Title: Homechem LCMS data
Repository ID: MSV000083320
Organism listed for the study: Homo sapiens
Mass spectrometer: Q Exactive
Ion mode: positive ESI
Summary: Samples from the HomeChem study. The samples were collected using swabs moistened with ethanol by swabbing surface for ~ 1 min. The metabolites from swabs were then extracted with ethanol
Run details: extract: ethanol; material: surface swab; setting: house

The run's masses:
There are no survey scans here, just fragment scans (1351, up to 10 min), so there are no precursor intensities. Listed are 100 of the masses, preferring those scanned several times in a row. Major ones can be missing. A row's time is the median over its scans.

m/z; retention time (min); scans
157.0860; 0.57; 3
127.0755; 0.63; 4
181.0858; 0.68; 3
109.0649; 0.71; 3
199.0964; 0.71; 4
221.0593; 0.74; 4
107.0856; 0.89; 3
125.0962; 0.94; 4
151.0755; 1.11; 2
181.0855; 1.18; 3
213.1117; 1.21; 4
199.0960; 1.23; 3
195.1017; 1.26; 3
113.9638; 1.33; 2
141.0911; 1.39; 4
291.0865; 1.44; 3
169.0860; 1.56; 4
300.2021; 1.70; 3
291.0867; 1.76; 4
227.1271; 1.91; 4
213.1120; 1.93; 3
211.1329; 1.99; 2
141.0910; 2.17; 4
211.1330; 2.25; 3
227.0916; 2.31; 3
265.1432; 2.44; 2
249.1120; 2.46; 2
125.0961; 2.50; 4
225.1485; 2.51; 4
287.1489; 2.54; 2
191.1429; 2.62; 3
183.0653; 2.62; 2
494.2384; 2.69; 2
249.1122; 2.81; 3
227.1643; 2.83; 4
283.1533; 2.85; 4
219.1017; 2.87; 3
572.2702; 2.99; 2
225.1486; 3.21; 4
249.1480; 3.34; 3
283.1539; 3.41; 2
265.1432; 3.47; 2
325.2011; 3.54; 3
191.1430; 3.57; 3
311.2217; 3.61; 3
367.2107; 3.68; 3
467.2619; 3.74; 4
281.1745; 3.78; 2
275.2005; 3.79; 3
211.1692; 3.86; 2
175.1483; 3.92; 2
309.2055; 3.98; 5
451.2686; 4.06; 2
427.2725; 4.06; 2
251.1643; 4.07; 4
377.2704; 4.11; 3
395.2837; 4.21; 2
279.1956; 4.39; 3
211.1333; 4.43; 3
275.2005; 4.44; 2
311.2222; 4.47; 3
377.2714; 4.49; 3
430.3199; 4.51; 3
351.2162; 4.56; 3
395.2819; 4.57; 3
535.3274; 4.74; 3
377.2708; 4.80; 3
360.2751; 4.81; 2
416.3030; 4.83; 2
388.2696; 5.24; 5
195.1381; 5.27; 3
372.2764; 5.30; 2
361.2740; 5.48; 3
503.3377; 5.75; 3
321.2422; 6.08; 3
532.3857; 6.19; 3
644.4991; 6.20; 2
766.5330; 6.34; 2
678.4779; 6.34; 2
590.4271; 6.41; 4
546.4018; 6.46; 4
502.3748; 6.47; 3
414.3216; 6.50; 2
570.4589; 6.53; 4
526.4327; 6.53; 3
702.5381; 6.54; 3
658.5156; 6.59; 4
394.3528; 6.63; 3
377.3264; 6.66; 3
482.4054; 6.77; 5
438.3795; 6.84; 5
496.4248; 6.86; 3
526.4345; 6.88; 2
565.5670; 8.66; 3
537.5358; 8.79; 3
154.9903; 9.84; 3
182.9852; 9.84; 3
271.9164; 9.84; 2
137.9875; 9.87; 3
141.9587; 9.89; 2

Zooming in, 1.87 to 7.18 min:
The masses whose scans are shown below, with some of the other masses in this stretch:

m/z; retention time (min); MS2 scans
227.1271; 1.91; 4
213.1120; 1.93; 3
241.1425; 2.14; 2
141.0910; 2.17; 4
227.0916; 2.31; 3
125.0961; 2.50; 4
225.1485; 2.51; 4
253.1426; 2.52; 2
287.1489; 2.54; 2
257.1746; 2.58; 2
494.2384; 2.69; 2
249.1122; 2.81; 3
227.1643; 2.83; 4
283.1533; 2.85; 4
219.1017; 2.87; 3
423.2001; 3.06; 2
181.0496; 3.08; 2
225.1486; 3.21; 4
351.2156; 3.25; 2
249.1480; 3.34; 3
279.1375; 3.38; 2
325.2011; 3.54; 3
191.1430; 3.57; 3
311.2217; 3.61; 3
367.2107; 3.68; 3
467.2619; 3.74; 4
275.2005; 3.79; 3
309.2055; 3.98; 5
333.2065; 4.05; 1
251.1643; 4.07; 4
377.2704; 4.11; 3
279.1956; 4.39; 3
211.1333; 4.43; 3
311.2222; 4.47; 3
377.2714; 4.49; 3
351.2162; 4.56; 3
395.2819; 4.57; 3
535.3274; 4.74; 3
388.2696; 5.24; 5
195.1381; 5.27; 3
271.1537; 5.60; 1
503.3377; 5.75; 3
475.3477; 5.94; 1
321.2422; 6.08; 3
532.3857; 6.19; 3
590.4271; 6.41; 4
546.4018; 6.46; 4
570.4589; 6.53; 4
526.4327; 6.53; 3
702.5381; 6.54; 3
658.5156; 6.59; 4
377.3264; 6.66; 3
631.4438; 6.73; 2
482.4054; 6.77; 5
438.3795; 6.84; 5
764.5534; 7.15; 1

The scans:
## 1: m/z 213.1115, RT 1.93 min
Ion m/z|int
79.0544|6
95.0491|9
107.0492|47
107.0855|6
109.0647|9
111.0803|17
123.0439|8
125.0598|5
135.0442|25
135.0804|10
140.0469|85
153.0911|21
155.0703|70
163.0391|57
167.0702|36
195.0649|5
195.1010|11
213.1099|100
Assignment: Losses from the precursor: H2O to 195.1010, C2H6O to 167.0702, C2H4O2 to 153.0911. Low-mass fragments fit 155.0703 C8H11O3+, 125.0598 C7H9O2+, 123.0439 C7H7O2+, 111.0803 C7H11O+, 109.0647 C7H9O+, 107.0855 C8H11+, 107.0492 C7H7O+, 95.0491 C6H7O+, 79.0544 C6H7+. No confident formula. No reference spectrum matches.

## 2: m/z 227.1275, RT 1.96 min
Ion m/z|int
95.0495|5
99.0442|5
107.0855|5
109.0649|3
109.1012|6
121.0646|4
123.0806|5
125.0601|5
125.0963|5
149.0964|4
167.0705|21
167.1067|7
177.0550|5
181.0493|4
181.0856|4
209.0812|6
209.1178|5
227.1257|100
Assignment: Losses from the precursor: H2O to 209.1178, C2H6O to 181.0856, C2H4O2 to 167.1067. Formula candidates: C12H19O4+ 0.87. The first would be C12H18O4 as [M+H]+. If C12H19O4+: fragment formulas: 209.1178 C12H17O3+, 181.0856 C10H13O3+, 167.1067 C10H15O2+, 167.0705 C9H11O3+, 149.0964 C10H13O+, 125.0601 C7H9O2+, 121.0646 C8H9O+, 109.1012 C8H13+, 109.0649 C7H9O+, 107.0855 C8H11+, 99.0442 C5H7O2+, 95.0495 C6H7O+. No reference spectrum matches.

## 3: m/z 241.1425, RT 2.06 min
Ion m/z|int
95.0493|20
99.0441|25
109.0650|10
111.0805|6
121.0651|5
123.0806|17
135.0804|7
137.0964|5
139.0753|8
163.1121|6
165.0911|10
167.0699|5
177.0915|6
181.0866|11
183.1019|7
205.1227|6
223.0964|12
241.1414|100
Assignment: Low-mass fragments fit 163.1121 C11H15O+, 137.0964 C9H13O+, 121.0651 C8H9O+, 111.0805 C7H11O+, 109.0650 C7H9O+, 99.0441 C5H7O2+, 95.0493 C6H7O+. No confident formula. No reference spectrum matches.

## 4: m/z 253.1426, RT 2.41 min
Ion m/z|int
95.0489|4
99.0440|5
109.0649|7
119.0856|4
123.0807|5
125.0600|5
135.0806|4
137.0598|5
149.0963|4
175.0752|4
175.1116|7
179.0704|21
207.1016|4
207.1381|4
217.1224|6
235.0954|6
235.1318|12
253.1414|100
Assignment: Losses from the precursor: H2O to 235.1318, 2 H2O to 217.1224, CH2O2 to 207.1381, C2H6O to 207.1016. Low-mass fragments fit 149.0963 C10H13O+, 125.0600 C7H9O2+, 119.0856 C9H11+, 109.0649 C7H9O+, 99.0440 C5H7O2+, 95.0489 C6H7O+. No confident formula. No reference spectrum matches.

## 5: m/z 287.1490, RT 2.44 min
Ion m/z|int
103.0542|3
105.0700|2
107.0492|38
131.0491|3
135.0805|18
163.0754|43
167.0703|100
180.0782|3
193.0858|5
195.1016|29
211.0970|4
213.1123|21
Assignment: [M+H]+ of C14H22O6; best candidate, uncertain: COc1cc(CCCO)cc(OC)c1OC(CO)CO. Estimated probability 0.68. Class: Benzene and substituted derivatives.
Peak assignments: m/z 107.0492 C7H7O+ | m/z 167.0703 C9H11O3+ | m/z 193.0858 C11H13O3+ | m/z 195.1016 C11H15O3+ (loss of C3H8O3) | m/z 213.1123 C11H17O4+ (loss of C3H6O2)
Possible structures for C14H22O6 [M+H]+ (probability): COc1cc(CCCO)cc(OC)c1OC(CO)CO (68%) | not listed (32%)

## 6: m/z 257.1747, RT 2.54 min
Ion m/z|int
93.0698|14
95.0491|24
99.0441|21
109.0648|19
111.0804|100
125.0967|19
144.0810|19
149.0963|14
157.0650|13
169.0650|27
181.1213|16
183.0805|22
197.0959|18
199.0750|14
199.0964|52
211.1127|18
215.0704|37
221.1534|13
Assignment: Composition C14H25O4+; not identified further. This scan alone may not settle the call. Estimated probability 0.92.
Peak assignments: m/z 93.0698 C7H9+ | m/z 95.0491 C6H7O+ | m/z 99.0441 C5H7O2+ | m/z 109.0648 C7H9O+ | m/z 111.0804 C7H11O+ | m/z 199.0964 C10H15O4+ (loss of C4H10) | m/z 221.1534 C14H21O2+ (loss of 2 H2O)

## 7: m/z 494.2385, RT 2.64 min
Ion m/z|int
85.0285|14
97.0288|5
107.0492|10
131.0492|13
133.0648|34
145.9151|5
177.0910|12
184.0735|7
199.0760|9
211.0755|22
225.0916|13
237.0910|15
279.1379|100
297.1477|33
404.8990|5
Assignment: Likely formula C25H32O9 ([M+NH4]+, ion C25H36NO9+). Estimated probability 0.98.
Peak assignments: m/z 85.0285 C4H5O2+ | m/z 97.0288 C5H5O2+ | m/z 107.0492 C7H7O+ | m/z 131.0492 C9H7O+ | m/z 133.0648 C9H9O+ | m/z 177.0910 C11H13O2+ | m/z 199.0760 C13H11O2+ | m/z 211.0755 C14H11O2+ | m/z 225.0916 C15H13O2+ | m/z 237.0910 C16H13O2+ | m/z 297.1477 C19H21O3+
Possible structures for C25H32O9 [M+NH4]+ (probability): OCC1OC(Oc2ccc3cc2Oc2ccc(cc2)CCC(O)CC(O)CC3)C(O)C(O)C1O (in silico) (10%) | not listed (90%)

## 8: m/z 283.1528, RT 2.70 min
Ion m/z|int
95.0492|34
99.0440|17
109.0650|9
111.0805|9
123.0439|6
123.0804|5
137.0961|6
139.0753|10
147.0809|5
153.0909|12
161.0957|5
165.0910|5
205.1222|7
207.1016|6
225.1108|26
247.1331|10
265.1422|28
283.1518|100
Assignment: Losses from the precursor: H2O to 265.1422. Low-mass fragments fit 137.0961 C9H13O+, 123.0439 C7H7O2+, 111.0805 C7H11O+, 109.0650 C7H9O+, 99.0440 C5H7O2+, 95.0492 C6H7O+. No confident formula. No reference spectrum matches.

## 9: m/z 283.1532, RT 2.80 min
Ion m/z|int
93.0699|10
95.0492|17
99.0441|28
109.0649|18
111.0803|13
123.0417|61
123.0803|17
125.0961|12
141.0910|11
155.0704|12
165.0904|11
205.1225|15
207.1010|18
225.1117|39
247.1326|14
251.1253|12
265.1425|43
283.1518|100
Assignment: Losses from the precursor: H2O to 265.1425, 2 H2O to 247.1326. Low-mass fragments fit 155.0704 C8H11O3+, 141.0910 C8H13O2+, 111.0803 C7H11O+, 109.0649 C7H9O+, 99.0441 C5H7O2+, 95.0492 C6H7O+, 93.0699 C7H9+. No confident formula. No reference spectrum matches.

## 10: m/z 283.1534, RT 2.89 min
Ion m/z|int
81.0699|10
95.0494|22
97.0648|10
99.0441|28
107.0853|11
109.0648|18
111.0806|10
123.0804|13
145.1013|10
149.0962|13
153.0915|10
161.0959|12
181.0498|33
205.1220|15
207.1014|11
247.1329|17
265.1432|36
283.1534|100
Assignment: Composition C15H23O5+; not identified further. This scan alone may not settle the call. Estimated probability 0.97.
Peak assignments: m/z 81.0699 C6H9+ | m/z 95.0494 C6H7O+ | m/z 97.0648 C6H9O+ | m/z 99.0441 C5H7O2+ | m/z 107.0853 C8H11+ | m/z 109.0648 C7H9O+ | m/z 111.0806 C7H11O+ | m/z 145.1013 C11H13+ | m/z 149.0962 C10H13O+ | m/z 153.0915 C9H13O2+ | m/z 161.0959 C11H13O+ | m/z 181.0498 C9H9O4+ | m/z 205.1220 C13H17O2+ (loss of C2H6O3) | m/z 207.1014 C12H15O3+ (loss of C3H8O2) | m/z 247.1329 C15H19O3+ (loss of 2 H2O) | m/z 265.1432 C15H21O4+ (loss of H2O) | m/z 283.1534 precursor

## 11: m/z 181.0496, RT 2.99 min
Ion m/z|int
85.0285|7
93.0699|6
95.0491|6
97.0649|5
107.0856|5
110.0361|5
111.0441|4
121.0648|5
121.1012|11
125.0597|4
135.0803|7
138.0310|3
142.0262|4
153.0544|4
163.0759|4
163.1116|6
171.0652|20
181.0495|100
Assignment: Composition C9H9O4+; not identified further. Estimated probability 1.00.
Peak assignments: m/z 85.0285 C4H5O2+ (loss of C5H4O2) | m/z 93.0699 C7H9+ (loss of C2O4) | m/z 95.0491 C6H7O+ (loss of C3H2O3) | m/z 97.0649 C6H9O+ (loss of C3O3) | m/z 110.0361 C6H6O2+• | m/z 111.0441 C6H7O2+ (loss of C3H2O2) | m/z 125.0597 C7H9O2+ (loss of C2O2) | m/z 138.0310 C7H6O3+• | m/z 142.0262 C6H6O4+• | m/z 153.0544 C8H9O3+ (loss of CO) | m/z 181.0495 precursor

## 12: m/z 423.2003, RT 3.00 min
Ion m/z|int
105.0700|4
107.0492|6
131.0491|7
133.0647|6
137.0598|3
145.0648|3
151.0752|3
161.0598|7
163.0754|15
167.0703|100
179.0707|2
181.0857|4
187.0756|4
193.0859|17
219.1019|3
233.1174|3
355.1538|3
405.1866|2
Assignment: [M+H]+ of C22H30O8; best candidate, uncertain: 5,5'-Dimethoxysecoisolariciresinol, COc1cc(CC(CO)C(CO)Cc2cc(OC)c(O)c(OC)c2)cc(OC)c1O. Estimated probability 0.56. Class: Dibenzylbutane lignans.
Peak assignments: m/z 107.0492 C7H7O+ | m/z 131.0491 C9H7O+ | m/z 133.0647 C9H9O+ | m/z 161.0598 C10H9O2+ | m/z 163.0754 C10H11O2+ | m/z 167.0703 C9H11O3+ | m/z 181.0857 C10H13O3+ | m/z 193.0859 C11H13O3+
Possible structures for C22H30O8 [M+H]+ (probability): 5,5'-Dimethoxysecoisolariciresinol, COc1cc(CC(CO)C(CO)Cc2cc(OC)c(O)c(OC)c2)cc(OC)c1O (56%) | COc1cc(CC(O)C(O)CC(O)CCc2cc(OC)c(O)c(OC)c2)ccc1O (4%) | not listed (40%)

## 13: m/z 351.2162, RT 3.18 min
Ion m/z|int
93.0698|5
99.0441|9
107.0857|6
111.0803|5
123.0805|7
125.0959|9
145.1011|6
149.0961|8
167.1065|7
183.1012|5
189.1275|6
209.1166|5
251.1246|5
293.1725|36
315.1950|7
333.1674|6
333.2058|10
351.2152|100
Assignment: Composition C20H31O5+; not identified further. Estimated probability 1.00.
Peak assignments: m/z 93.0698 C7H9+ | m/z 99.0441 C5H7O2+ | m/z 107.0857 C8H11+ | m/z 111.0803 C7H11O+ | m/z 145.1011 C11H13+ | m/z 149.0961 C10H13O+ | m/z 167.1065 C10H15O2+ | m/z 183.1012 C10H15O3+ | m/z 189.1275 C13H17O+ | m/z 209.1166 C12H17O3+ | m/z 315.1950 C20H27O3+ (loss of 2 H2O) | m/z 333.2058 C20H29O4+ (loss of H2O) | m/z 351.2152 precursor

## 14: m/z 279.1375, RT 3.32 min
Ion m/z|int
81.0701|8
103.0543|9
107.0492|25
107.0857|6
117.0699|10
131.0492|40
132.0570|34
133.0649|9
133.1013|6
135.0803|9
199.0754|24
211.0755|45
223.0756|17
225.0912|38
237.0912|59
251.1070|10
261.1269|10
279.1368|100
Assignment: Likely formula C19H18O2 ([M+H]+, ion C19H19O2+). Estimated probability 0.81.
Peak assignments: m/z 81.0701 C6H9+ | m/z 103.0543 C8H7+ | m/z 107.0492 C7H7O+ | m/z 107.0857 C8H11+ | m/z 117.0699 C9H9+ | m/z 131.0492 C9H7O+ | m/z 132.0570 C9H8O+• | m/z 133.0649 C9H9O+ | m/z 133.1013 C10H13+ | m/z 199.0754 C13H11O2+ (loss of C6H8) | m/z 211.0755 C14H11O2+ (loss of C5H8) | m/z 223.0756 C15H11O2+ (loss of C4H8) | m/z 225.0912 C15H13O2+ (loss of C4H6) | m/z 237.0912 C16H13O2+ (loss of C3H6) | m/z 251.1070 C17H15O2+ (loss of C2H4) | m/z 261.1269 C19H17O+ (loss of H2O) | m/z 279.1368 precursor
Possible structures (probability): Oc1ccc2cc1Oc1ccc(cc1)CCC=CC=CC2 as [M+H]+ (26%) | Oc1ccc2cc1Oc1ccc(cc1)CCC=CC(O)CC2 as [M+H-H2O]+ (4%) | not listed (70%)

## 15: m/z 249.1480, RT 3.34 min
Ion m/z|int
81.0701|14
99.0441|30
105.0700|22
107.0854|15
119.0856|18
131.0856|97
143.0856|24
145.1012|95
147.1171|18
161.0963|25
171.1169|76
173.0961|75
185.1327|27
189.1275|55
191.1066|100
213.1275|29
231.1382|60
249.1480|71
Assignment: Tentative composition C15H21O3+. This scan alone may not settle the call. Estimated probability 0.82.
Peak assignments: m/z 81.0701 C6H9+ | m/z 99.0441 C5H7O2+ | m/z 105.0700 C8H9+ | m/z 107.0854 C8H11+ | m/z 119.0856 C9H11+ | m/z 131.0856 C10H11+ | m/z 143.0856 C11H11+ | m/z 145.1012 C11H13+ | m/z 147.1171 C11H15+ | m/z 161.0963 C11H13O+ (loss of C4H8O2) | m/z 171.1169 C13H15+ (loss of C2H6O3) | m/z 173.0961 C12H13O+ (loss of C3H8O2) | m/z 185.1327 C14H17+ (loss of CH2O2 + H2O) | m/z 189.1275 C13H17O+ (loss of C2H4O2) | m/z 191.1066 C12H15O2+ (loss of C3H6O) | m/z 213.1275 C15H17O+ (loss of 2 H2O) | m/z 231.1382 C15H19O2+ (loss of H2O) | m/z 249.1480 precursor

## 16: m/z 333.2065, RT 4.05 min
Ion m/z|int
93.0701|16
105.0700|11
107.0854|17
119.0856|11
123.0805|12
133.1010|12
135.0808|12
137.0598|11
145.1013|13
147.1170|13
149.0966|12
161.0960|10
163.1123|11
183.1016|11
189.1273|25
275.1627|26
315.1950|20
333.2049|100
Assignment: Composition C20H29O4+; not identified further. Estimated probability 1.00.
Peak assignments: m/z 93.0701 C7H9+ | m/z 105.0700 C8H9+ | m/z 107.0854 C8H11+ | m/z 119.0856 C9H11+ | m/z 133.1010 C10H13+ | m/z 137.0598 C8H9O2+ | m/z 145.1013 C11H13+ | m/z 147.1170 C11H15+ | m/z 149.0966 C10H13O+ | m/z 161.0960 C11H13O+ | m/z 163.1123 C11H15O+ | m/z 183.1016 C10H15O3+ | m/z 189.1273 C13H17O+ | m/z 315.1950 C20H27O3+ (loss of H2O) | m/z 333.2049 precursor

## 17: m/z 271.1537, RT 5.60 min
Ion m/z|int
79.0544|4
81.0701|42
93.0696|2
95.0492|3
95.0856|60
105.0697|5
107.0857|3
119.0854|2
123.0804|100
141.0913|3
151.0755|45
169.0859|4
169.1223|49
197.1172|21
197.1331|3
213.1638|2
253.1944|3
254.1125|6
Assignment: Likely formula C14H22O5 ([M+H]+, ion C14H23O5+). Estimated probability 0.80.
Peak assignments: m/z 81.0701 C6H9+ | m/z 95.0856 C7H11+ | m/z 105.0697 C8H9+ | m/z 151.0755 C9H11O2+ | m/z 169.1223 C10H17O2+ | m/z 197.1172 C11H17O3+ (loss of C3H6O2)

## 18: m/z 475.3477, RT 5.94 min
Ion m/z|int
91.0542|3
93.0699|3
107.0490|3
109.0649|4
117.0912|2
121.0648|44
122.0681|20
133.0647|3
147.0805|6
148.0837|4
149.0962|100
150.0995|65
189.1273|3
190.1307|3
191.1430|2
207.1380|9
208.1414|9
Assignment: Formula candidates: C23H47N4O6+ 0.53. The first would be C23H46N4O6 as [M+H]+. If C23H47N4O6+: assigned product ions: 207.1380 C13H19O2+, 149.0962 C10H13O+, 147.0805 C10H11O+, 121.0648 C8H9O+, 109.0649 C7H9O+. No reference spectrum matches.

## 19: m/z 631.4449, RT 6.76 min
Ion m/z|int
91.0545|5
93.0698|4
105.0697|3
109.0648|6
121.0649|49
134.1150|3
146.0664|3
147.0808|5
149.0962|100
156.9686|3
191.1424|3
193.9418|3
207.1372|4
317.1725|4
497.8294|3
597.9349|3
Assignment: Low-mass fragments fit 149.0962 C10H13O+, 121.0649 C8H9O+, 109.0648 C7H9O+, 91.0545 C7H7+. No confident formula. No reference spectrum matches.

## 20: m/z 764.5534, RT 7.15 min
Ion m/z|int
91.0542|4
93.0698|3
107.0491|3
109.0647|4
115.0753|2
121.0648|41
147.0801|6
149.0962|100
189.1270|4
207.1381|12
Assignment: Low-mass fragments fit 149.0962 C10H13O+, 121.0648 C8H9O+. No confident formula. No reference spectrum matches.

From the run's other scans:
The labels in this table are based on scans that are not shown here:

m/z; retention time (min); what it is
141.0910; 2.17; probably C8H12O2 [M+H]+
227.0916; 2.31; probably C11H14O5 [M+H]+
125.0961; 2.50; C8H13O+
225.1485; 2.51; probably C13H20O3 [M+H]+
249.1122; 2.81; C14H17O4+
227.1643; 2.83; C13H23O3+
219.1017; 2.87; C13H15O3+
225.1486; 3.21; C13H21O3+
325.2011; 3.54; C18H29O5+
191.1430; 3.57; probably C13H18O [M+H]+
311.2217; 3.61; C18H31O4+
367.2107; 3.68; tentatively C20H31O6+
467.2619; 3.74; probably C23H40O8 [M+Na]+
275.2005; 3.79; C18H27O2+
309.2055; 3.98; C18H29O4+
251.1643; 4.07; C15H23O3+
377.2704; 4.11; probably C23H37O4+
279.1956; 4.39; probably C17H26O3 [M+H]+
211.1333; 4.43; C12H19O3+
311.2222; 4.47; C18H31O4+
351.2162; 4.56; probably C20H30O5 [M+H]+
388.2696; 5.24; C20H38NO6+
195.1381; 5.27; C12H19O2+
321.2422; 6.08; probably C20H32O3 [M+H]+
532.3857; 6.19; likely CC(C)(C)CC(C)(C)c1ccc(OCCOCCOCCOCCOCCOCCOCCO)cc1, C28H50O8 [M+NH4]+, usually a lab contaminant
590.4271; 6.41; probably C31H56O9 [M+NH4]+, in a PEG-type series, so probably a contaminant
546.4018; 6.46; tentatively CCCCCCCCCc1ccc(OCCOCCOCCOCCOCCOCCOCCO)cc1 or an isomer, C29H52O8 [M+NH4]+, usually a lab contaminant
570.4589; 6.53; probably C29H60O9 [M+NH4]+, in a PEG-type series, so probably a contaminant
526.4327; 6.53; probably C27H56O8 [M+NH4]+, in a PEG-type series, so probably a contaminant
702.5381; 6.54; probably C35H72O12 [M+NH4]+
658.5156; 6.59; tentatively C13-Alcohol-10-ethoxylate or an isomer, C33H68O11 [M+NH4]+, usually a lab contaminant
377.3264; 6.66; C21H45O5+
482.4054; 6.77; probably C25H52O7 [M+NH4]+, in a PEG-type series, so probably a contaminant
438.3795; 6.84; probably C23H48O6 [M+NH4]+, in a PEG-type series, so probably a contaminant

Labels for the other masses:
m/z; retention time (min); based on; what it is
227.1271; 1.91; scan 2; unassigned
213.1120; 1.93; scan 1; unassigned
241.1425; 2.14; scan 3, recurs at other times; unassigned (perhaps background, or a peak's tail)
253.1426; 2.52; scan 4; unassigned
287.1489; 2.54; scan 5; tentatively COc1cc(CCCO)cc(OC)c1OC(CO)CO, C14H22O6 [M+H]+
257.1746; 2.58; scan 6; probably C14H25O4+
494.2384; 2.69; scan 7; probably C25H32O9 [M+NH4]+
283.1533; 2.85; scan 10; probably C15H23O5+
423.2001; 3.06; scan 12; tentatively 5,5'-Dimethoxysecoisolariciresinol, C22H30O8 [M+H]+
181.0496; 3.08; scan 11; C9H9O4+
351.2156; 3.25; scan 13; C20H31O5+
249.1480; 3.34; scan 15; tentatively C15H21O3+
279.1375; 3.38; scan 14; probably C19H18O2 [M+H]+
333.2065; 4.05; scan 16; C20H29O4+
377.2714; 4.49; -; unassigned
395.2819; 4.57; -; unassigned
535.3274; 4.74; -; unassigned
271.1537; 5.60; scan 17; probably C14H22O5 [M+H]+
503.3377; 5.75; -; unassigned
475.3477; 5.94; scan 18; unassigned
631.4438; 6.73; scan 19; unassigned
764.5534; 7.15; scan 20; unassigned